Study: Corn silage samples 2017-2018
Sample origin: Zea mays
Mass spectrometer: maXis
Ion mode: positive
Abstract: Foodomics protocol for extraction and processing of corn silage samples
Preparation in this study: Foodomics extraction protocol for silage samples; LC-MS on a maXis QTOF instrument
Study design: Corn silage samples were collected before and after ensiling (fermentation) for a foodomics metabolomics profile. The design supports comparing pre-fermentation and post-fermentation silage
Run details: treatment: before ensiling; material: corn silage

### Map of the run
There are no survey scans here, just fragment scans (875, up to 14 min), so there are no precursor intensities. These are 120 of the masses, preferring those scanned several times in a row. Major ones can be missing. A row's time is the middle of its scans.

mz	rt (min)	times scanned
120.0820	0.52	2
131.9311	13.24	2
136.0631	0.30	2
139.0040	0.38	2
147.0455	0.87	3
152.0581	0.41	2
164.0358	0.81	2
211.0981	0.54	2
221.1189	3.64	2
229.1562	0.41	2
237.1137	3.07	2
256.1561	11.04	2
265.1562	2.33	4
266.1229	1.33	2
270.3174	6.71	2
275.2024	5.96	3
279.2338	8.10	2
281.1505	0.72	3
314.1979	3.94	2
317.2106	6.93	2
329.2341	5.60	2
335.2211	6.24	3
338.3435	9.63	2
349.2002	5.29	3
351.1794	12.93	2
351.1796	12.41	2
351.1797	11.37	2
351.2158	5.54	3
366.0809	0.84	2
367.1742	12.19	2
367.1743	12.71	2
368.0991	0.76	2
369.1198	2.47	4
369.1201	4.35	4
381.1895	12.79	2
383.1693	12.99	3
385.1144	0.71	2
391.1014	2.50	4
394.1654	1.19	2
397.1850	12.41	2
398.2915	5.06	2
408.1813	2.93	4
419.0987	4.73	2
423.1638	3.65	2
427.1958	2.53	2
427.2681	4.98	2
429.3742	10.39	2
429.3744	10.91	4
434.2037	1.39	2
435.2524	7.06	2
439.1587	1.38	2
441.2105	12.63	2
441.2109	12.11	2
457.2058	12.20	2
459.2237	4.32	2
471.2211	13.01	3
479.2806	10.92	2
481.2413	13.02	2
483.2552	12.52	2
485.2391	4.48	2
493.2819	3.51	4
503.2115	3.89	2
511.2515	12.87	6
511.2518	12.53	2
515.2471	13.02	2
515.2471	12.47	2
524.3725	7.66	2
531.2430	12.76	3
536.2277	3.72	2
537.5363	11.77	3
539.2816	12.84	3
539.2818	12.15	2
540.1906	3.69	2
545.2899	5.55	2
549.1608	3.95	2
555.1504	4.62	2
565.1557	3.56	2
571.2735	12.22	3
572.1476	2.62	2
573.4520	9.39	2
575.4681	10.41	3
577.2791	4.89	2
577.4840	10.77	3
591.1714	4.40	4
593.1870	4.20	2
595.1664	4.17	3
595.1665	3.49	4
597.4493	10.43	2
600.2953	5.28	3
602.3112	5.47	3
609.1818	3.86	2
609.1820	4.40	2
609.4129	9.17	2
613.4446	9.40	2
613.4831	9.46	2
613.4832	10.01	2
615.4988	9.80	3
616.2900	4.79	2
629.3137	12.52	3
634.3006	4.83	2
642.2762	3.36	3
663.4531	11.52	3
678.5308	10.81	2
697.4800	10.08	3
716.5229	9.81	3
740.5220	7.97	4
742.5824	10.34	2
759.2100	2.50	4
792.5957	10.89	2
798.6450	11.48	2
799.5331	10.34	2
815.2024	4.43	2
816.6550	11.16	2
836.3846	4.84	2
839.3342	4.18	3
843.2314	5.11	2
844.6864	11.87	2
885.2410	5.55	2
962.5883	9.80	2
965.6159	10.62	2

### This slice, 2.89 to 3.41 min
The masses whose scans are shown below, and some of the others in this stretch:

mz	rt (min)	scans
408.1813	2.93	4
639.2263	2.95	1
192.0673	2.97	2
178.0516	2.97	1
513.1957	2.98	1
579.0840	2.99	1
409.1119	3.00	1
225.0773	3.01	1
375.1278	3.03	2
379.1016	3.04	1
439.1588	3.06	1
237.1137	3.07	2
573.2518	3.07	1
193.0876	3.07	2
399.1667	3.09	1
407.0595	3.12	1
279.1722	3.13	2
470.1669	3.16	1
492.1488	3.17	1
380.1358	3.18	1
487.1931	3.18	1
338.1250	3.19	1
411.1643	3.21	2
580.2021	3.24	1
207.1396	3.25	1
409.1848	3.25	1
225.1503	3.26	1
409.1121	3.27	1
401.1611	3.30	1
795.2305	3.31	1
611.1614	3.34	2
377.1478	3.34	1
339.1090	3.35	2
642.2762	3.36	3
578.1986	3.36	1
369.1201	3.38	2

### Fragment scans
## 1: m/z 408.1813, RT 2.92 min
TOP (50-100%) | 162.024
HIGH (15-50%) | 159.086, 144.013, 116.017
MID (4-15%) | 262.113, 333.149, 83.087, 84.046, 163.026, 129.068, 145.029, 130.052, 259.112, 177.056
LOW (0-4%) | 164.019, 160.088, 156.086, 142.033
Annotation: Likely formula C16H29N3O7S ([M+H]+, ion C16H30N3O7S+). Confidence 0.96. Class: Carboxylic acids and derivatives.
Candidates for C16H29N3O7S [M+H]+, with the chance of each: CCCC(CCO)SCC(NC(=O)CCC(N)C(=O)O)C(=O)NCC(=O)O, p=0.18 | CCCCCC(O)SCC(NC(=O)CCC(N)C(=O)O)C(=O)NCC(=O)O, p=0.04 | other, p=0.78
Peak formulas, by exact mass: 333.149 C14H25N2O5S+ | 262.113 C11H20NO4S+ | 177.056 C10H9O3+ | 162.024 C5H8NO3S+ | 159.086 C8H15OS+ | 145.029 C9H5O2+ | 144.013 C5H6NO2S+ | 130.052 C5H8NO3+ | 129.068 C5H9N2O2+ | 116.017 C4H6NOS+ | 84.046 C4H6NO+ | 83.087 C6H11+

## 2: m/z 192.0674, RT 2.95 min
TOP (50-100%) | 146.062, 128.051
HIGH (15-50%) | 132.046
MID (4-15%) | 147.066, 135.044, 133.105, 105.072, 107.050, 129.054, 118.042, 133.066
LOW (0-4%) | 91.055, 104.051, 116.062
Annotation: Neutral formula C10H9NO3 ([M+H]+); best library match (2-oxo-2,3-dihydro-1H-indol-3-yl)acetic acid, SMILES O=C(O)CC1C(O)=Nc2ccccc21. The isomer 2-oxo-1,2,3,4-tetrahydroquinoline-4-carboxylic acid (O=C1CC(C(=O)O)c2ccccc2N1) fits about as well. Belongs to Organoheterocyclic compounds > Indoles and derivatives.
Peak formulas, by exact mass: 146.062 C9H8NO+ | 132.046 C8H6NO+ | 128.051 C9H6N+ | 104.051 C7H6N+ | 91.055 C7H7+

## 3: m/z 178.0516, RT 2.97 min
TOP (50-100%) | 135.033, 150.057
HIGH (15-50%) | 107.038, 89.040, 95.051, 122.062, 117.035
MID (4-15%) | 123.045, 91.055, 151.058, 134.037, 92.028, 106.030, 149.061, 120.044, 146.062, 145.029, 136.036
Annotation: Likely formula C9H7NO3 ([M+H]+, ion C9H8NO3+). Confidence 0.72.
Candidates for C9H7NO3 [M+H]+, with the chance of each: 5-Methoxyisatin, COc1ccc2c(c1)C(=O)C(=O)N2, p=0.07 | 6-methoxy-1,3-benzoxazole-2-carbaldehyde, COc1ccc2nc(C=O)oc2c1, p=0.06 | other, p=0.87
Peak formulas, by exact mass: 150.057 C8H8NO2+ | 123.045 C7H7O2+ | 122.062 C7H8NO+ | 120.044 C7H6NO+ | 117.035 C8H5O+ | 106.030 C6H4NO+ | 95.051 C6H7O+ | 91.055 C7H7+ | 89.040 C7H5+

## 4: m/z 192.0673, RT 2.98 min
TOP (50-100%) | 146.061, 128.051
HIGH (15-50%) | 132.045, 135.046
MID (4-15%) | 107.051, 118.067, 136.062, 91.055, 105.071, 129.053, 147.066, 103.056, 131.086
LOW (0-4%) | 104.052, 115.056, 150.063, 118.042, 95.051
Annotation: Level 3: C10H9NO3 | [M+H]+ | (2-oxo-2,3-dihydro-1H-indol-3-yl)acetic acid or isomer | O=C(O)CC1C(O)=Nc2ccccc21 The spectrum does not separate it from 2-oxo-1,2,3,4-tetrahydroquinoline-4-carboxylic acid (O=C1CC(C(=O)O)c2ccccc2N1). Compound class: Indoles and derivatives.
Peak formulas, by exact mass: 146.061 C9H8NO+ | 132.045 C8H6NO+ | 128.051 C9H6N+ | 118.067 C8H8N+ | 104.052 C7H6N+ | 91.055 C7H7+

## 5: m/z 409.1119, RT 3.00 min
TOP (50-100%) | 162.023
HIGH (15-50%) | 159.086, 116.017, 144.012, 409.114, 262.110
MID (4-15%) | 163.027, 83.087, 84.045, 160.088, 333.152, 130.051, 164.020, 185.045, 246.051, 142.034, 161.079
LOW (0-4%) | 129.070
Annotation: Low-mass fragments fit 84.045 C4H6NO+, 83.087 C6H11+. Formula: undetermined. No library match.

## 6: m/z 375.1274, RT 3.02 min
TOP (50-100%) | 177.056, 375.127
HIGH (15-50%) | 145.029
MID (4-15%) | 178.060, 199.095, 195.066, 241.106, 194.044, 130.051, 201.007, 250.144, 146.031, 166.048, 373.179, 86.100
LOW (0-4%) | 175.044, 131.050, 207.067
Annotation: Likely formula C14H24O10 ([M+Na]+, ion C14H24NaO10+). Confidence 0.78.
Peak formulas, by exact mass: 375.127 C14H24NaO10+ precursor | 241.106 C10H18NaO5+ | 199.095 C8H16NaO4+ | 195.066 C8H12NaO4+ | 177.056 C10H9O3+ | 145.029 C9H5O2+

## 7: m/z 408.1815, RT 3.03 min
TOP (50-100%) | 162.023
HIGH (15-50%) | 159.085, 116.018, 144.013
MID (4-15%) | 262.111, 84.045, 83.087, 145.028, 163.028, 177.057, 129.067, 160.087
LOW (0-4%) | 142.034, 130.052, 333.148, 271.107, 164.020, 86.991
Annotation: Likely formula C16H29N3O7S ([M+H]+, ion C16H30N3O7S+). Confidence 0.96. Class: Carboxylic acids and derivatives.
Peak formulas, by exact mass: 177.057 C10H9O3+ | 162.023 C5H8NO3S+ | 159.085 C8H15OS+ | 144.013 C5H6NO2S+ | 129.067 C5H9N2O2+ | 116.018 C4H6NOS+ | 84.045 C4H6NO+ | 83.087 C6H11+

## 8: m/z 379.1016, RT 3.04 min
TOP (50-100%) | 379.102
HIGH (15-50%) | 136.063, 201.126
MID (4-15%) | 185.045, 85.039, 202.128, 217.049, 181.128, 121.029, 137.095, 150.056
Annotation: Precursor loses C6H10O5 to 217.049. Low-mass fragments fit 85.039 C3H5N2O+. Formula: undetermined. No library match.

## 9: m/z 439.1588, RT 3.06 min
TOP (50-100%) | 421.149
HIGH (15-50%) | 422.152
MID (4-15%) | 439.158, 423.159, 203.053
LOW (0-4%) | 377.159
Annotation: Tentative composition C19H28NaO10+. Confidence 0.65.
Peak formulas, by exact mass: 439.158 C19H28NaO10+ precursor | 421.149 C19H26NaO9+

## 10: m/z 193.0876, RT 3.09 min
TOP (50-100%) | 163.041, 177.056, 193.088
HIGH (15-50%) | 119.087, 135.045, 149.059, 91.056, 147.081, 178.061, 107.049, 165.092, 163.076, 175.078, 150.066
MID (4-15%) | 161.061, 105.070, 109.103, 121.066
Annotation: Composition C11H13O3+; not identified further. Confidence 1.00.
Peak formulas, by exact mass: 193.088 C11H13O3+ precursor | 177.056 C10H9O3+ | 175.078 C11H11O2+ | 165.092 C10H13O2+ | 163.076 C10H11O2+ | 163.041 C9H7O3+ | 161.061 C10H9O2+ | 147.081 C10H11O+ | 135.045 C8H7O2+ | 121.066 C8H9O+ | 119.087 C9H11+ | 109.103 C8H13+ | 107.049 C7H7O+ | 105.070 C8H9+ | 91.056 C7H7+

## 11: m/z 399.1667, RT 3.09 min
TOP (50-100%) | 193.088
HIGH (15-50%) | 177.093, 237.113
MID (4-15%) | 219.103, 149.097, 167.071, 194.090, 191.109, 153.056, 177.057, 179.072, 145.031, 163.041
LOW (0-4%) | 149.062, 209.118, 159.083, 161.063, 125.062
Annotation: Precursor loses C6H10O5 to 237.113, C6H12O6 to 219.103. Formula: undetermined. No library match.

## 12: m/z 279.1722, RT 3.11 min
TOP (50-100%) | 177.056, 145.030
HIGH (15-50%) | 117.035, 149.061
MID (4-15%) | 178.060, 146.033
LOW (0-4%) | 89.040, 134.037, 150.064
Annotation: [M+H]+ of C15H22N2O3, probably Feruloylcadaverine, COc1cc(C=CC(=O)NCCCCCN)ccc1O. Confidence 0.72. Class: Cinnamic acids and derivatives.
Candidates for C15H22N2O3 [M+H]+, with the chance of each: Feruloylcadaverine, COc1cc(C=CC(=O)NCCCCCN)ccc1O, p=0.72 | other, p=0.28
Peak formulas, by exact mass: 177.056 C10H9O3+ feruloyl acylium | 149.061 C9H9O2+ from *C=Cc1ccc(O)c(OC)c1 | 145.030 C9H5O2+ | 117.035 C8H5O+

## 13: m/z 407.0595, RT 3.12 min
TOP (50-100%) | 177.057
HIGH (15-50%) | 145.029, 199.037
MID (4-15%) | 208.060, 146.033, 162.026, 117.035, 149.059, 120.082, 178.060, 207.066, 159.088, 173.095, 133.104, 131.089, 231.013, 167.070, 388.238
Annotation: Tentatively 2-Feruloylhydroxycitric acid, COc1cc(C=CC(=O)OC(C(=O)O)C(O)(CC(=O)O)C(=O)O)ccc1O or a related isomer (C16H16O11, [M+Na]+). Confidence 0.51.
Candidates for C16H16O11 [M+Na]+, with the chance of each: 2-Feruloylhydroxycitric acid, COc1cc(C=CC(=O)OC(C(=O)O)C(O)(CC(=O)O)C(=O)O)ccc1O, p=0.45 | other, p=0.55
Peak formulas, by exact mass: 231.013 C6H8NaO8+ | 199.037 C10H8NaO3+ | 177.057 C10H9O3+ | 149.059 C7H10NaO2+ | 133.104 C10H13+ | 117.035 C8H5O+

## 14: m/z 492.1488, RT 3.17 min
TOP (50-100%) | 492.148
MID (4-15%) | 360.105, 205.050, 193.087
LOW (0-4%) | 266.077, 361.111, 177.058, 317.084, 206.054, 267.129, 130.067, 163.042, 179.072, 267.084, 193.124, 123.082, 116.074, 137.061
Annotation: Likely formula C21H27NO11 ([M+Na]+, ion C21H27NNaO11+). Another ion of the same compound would help confirm this. Confidence 0.75.
Peak formulas, by exact mass: 492.148 C21H27NNaO11+ precursor | 179.072 C10H11O3+ | 163.042 C9H7O3+ | 137.061 C8H9O2+ | 130.067 C9H8N+ | 123.082 C8H11O+

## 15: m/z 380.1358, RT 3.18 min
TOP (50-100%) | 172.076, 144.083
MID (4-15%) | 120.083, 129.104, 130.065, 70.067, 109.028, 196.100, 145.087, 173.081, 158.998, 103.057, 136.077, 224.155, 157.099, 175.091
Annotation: Likely formula C18H21NO8 ([M+H]+, ion C18H22NO8+). Confidence 0.76.
Peak formulas, by exact mass: 196.100 C10H14NO3+ | 172.076 C11H10NO+ | 144.083 C10H10N+ | 136.077 C8H10NO+ | 130.065 C9H8N+ | 120.083 C8H10N+ | 109.028 C6H5O2+ | 70.067 C4H8N+

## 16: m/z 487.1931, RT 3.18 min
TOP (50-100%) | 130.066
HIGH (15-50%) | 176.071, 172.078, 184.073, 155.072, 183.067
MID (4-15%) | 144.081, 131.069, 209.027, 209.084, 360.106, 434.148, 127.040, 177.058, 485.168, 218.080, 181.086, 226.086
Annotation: Appears at about the same time as scan 14, and the two masses fit one molecule, C21H27NO11, as [M+Na]+ there and [M+NH4]+ here. So this ion is probably C21H31N2O11+.
Candidates for C21H27NO11 [M+NH4]+, with the chance of each: O=C(O)Cc1cn(C2OCC(O)C(O)C2OC2OC(CO)C(O)C(O)C2O)c2ccccc12, p=0.12 | other, p=0.88
Peak formulas, by exact mass: 434.148 C21H24NO9+ | 209.084 C11H13O4+ | 183.067 C9H11O4+ | 176.071 C10H10NO2+ | 172.078 C11H10NO+ | 155.072 C8H11O3+ | 144.081 C10H10N+ | 130.066 C9H8N+ | 127.040 C6H7O3+

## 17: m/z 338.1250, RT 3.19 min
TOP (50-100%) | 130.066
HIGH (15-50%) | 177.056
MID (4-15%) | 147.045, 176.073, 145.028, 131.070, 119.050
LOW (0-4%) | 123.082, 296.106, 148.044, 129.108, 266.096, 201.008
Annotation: Tentatively 1-DL-(Indole-3-acetyl)-myo-inositol, O=C(Cc1c[nH]c2ccccc12)OC1C(O)C(O)C(O)C(O)C1O or a related isomer (C16H19NO7, [M+H]+). Confidence 0.50.
Candidates for C16H19NO7 [M+H]+, with the chance of each: 1-DL-(Indole-3-acetyl)-myo-inositol, O=C(Cc1c[nH]c2ccccc12)OC1C(O)C(O)C(O)C(O)C1O, p=0.17 | Iaa-glucose, O=C(Cc1c[nH]c2ccccc12)OC1OC(CO)C(O)C(O)C1O, p=0.15 | other, p=0.68
Peak formulas, by exact mass: 177.056 C10H9O3+ | 176.073 C10H10NO2+ | 147.045 C9H7O2+ | 130.066 C9H8N+ | 119.050 C8H7O+

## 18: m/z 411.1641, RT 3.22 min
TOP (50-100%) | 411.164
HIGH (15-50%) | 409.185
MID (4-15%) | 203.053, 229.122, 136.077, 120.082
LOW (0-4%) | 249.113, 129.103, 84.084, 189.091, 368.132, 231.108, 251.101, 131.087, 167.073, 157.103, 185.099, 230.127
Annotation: Low-mass fragments fit 157.103 C12H13+, 131.087 C10H11+, 120.082 C8H10N+. Formula: undetermined. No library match.

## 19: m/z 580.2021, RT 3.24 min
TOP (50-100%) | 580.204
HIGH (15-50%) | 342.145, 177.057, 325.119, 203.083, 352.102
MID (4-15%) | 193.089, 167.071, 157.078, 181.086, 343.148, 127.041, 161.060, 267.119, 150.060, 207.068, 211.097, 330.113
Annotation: Formula: undetermined. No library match.

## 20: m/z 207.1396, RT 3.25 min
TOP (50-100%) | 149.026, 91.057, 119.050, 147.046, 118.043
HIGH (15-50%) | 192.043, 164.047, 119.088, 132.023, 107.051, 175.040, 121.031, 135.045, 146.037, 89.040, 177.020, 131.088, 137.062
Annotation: Composition C13H19O2+; not identified further. Some main peaks are unassigned, so the spectrum may be mixed.

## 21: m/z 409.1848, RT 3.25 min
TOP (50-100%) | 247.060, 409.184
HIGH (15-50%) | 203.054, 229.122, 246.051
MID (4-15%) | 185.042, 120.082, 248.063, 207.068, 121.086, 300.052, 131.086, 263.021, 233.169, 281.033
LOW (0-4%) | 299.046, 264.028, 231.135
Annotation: Precursor loses C6H12O6 to 229.122. Low-mass fragments fit 120.082 C8H10N+. Formula: undetermined. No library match.

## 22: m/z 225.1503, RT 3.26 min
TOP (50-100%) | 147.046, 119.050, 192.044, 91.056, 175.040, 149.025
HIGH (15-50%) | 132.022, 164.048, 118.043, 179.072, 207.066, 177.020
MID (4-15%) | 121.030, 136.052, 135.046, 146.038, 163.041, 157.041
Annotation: Tentative composition C13H21O3+. Another ion of the same compound would help confirm this. Some main peaks are unassigned, so the spectrum may be mixed.

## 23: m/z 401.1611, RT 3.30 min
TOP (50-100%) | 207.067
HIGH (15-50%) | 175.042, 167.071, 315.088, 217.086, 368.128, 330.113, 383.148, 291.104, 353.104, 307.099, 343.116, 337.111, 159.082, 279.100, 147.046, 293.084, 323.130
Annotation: Likely formula C22H24O7 ([M+H]+, ion C22H25O7+). Confidence 0.72.
Peak formulas, by exact mass: 353.104 C20H17O6+ | 337.111 C20H17O5+ | 323.130 C20H19O4+ | 315.088 C17H15O6+ | 307.099 C19H15O4+ | 291.104 C19H15O3+ | 217.086 C13H13O3+ | 207.067 C11H11O4+ | 175.042 C10H7O3+ | 167.071 C9H11O3+ | 159.082 C11H11O+ | 147.046 C9H7O2+

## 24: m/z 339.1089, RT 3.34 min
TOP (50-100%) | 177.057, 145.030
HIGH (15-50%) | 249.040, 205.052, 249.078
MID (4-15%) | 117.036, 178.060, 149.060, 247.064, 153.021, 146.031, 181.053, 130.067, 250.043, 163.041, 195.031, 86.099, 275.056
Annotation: Composition C16H19O8+; not identified further. Confidence 0.99.
Peak formulas, by exact mass: 275.056 C14H11O6+ | 249.078 C13H13O5+ | 249.040 C12H9O6+ | 247.064 C13H11O5+ | 205.052 C11H9O4+ | 195.031 C9H7O5+ | 181.053 C9H9O4+ | 177.057 C10H9O3+ | 163.041 C9H7O3+ | 153.021 C7H5O4+ | 149.060 C9H9O2+ | 145.030 C9H5O2+ | 117.036 C8H5O+

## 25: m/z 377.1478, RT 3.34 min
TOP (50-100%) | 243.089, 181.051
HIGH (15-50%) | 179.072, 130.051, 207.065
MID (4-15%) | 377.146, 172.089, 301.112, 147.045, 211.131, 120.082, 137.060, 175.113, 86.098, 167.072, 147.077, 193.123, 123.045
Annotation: Tentatively Riboflavin, Cc1cc2nc3c(=O)[nH]c(=O)nc-3n(CC(O)C(O)C(O)CO)c2cc1C (C17H20N4O6, [M+H]+). Confidence 0.58. Class: Pteridines and derivatives.
Candidates for C17H20N4O6 [M+H]+, with the chance of each: Riboflavin, Cc1cc2nc3c(=O)[nH]c(=O)nc-3n(CC(O)C(O)C(O)CO)c2cc1C, p=0.58 | Cc1ccc2c(nc3c(=O)[nH]c(=O)nc-3n2CC(O)C(O)C(O)CO)c1C, p=0.12 | other, p=0.30
Peak formulas, by exact mass: 377.146 C17H21N4O6+ precursor | 207.065 C6H11N2O6+ | 181.051 C9H9O4+ | 179.072 C10H11O3+ | 175.113 C12H15O+ | 172.089 C10H10N3+ | 167.072 C9H11O3+ | 147.077 C5H11N2O3+ | 147.045 C9H7O2+ | 130.051 C5H8NO3+ | 123.045 C7H7O2+ | 120.082 C8H10N+ | 86.098 C5H12N+

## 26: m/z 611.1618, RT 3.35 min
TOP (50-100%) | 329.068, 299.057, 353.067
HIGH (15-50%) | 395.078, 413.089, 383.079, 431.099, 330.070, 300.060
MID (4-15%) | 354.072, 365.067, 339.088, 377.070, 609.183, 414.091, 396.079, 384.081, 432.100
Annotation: Composition C27H31O16+; not identified further. Confidence 1.00. Class: Flavonoids.
Peak formulas, by exact mass: 431.099 C21H19O10+ | 413.089 C21H17O9+ | 383.079 C20H15O8+ | 353.067 C19H13O7+ | 339.088 C19H15O6+ | 329.068 C17H13O7+ | 299.057 C16H11O6+

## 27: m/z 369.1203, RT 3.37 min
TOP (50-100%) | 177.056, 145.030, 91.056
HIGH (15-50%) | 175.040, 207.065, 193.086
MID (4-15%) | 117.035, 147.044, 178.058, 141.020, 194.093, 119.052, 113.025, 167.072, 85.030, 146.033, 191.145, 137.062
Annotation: Likely formula C17H20O9 ([M+H]+, ion C17H21O9+). Confidence 0.94.
Candidates for C17H20O9 [M+H]+, with the chance of each: 3-O-Feruloylquinic acid, COc1cc(C=CC(=O)OC2CC(O)(C(=O)O)CC(O)C2O)ccc1O, p=0.05 | 4-Feruloylquinic acid, COc1cc(C=CC(=O)OC2C(O)CC(O)(C(=O)O)CC2O)ccc1O, p=0.05 | other, p=0.90
Peak formulas, by exact mass: 193.086 C11H13O3+ | 191.145 C13H19O+ | 177.056 C10H9O3+ | 175.040 C10H7O3+ | 167.072 C9H11O3+ | 147.044 C9H7O2+ | 145.030 C9H5O2+ | 141.020 C6H5O4+ | 137.062 C8H9O2+ | 117.035 C8H5O+ | 113.025 C5H5O3+ | 91.056 C7H7+ | 85.030 C4H5O2+

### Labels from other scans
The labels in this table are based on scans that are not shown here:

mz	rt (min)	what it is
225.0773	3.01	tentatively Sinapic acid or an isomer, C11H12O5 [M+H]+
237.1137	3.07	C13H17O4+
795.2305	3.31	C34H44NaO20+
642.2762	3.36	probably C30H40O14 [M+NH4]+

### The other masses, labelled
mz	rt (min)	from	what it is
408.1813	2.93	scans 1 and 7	probably C16H29N3O7S [M+H]+
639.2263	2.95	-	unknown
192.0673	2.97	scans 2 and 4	putatively (2-oxo-2,3-dihydro-1H-indol-3-yl)acetic acid or an isomer, C10H9NO3 [M+H]+
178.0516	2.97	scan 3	probably C9H7NO3 [M+H]+
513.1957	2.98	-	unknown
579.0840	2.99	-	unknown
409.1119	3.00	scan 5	unknown
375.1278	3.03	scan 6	probably C14H24O10 [M+Na]+
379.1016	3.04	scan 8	unknown
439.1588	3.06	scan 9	tentatively C19H28NaO10+
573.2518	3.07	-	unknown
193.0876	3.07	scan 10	C11H13O3+
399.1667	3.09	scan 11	unknown
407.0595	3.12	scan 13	tentatively 2-Feruloylhydroxycitric acid or an isomer, C16H16O11 [M+Na]+
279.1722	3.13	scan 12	likely Feruloylcadaverine, C15H22N2O3 [M+H]+
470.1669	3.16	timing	probably [M+H]+ of the molecule that gives 487.1931 (C21H27NO11)
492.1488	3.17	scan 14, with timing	probably [M+Na]+ of the molecule that gives 487.1931 (C21H27NO11)
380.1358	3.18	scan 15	probably C18H21NO8 [M+H]+
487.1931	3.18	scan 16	probably C21H27NO11 [M+NH4]+
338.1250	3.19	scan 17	tentatively 1-DL-(Indole-3-acetyl)-myo-inositol or an isomer, C16H19NO7 [M+H]+
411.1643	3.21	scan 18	unknown
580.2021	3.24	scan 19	unknown
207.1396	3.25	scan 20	probably C13H19O2+ (the spectrum may be mixed)
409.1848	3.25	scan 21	unknown
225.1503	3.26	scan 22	tentatively C13H21O3+ (the spectrum may be mixed)
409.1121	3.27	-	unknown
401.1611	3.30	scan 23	probably C22H24O7 [M+H]+
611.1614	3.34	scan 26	C27H31O16+
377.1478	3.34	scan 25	tentatively Riboflavin, C17H20N4O6 [M+H]+
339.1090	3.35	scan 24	C16H19O8+
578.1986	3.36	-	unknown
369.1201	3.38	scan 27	probably C17H20O9 [M+H]+

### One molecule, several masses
- At 3.18 min, 3 masses probably come from one molecule, C21H27NO11: 487.1931 [M+NH4]+, 470.1669 [M+H]+ and 492.1488 [M+Na]+.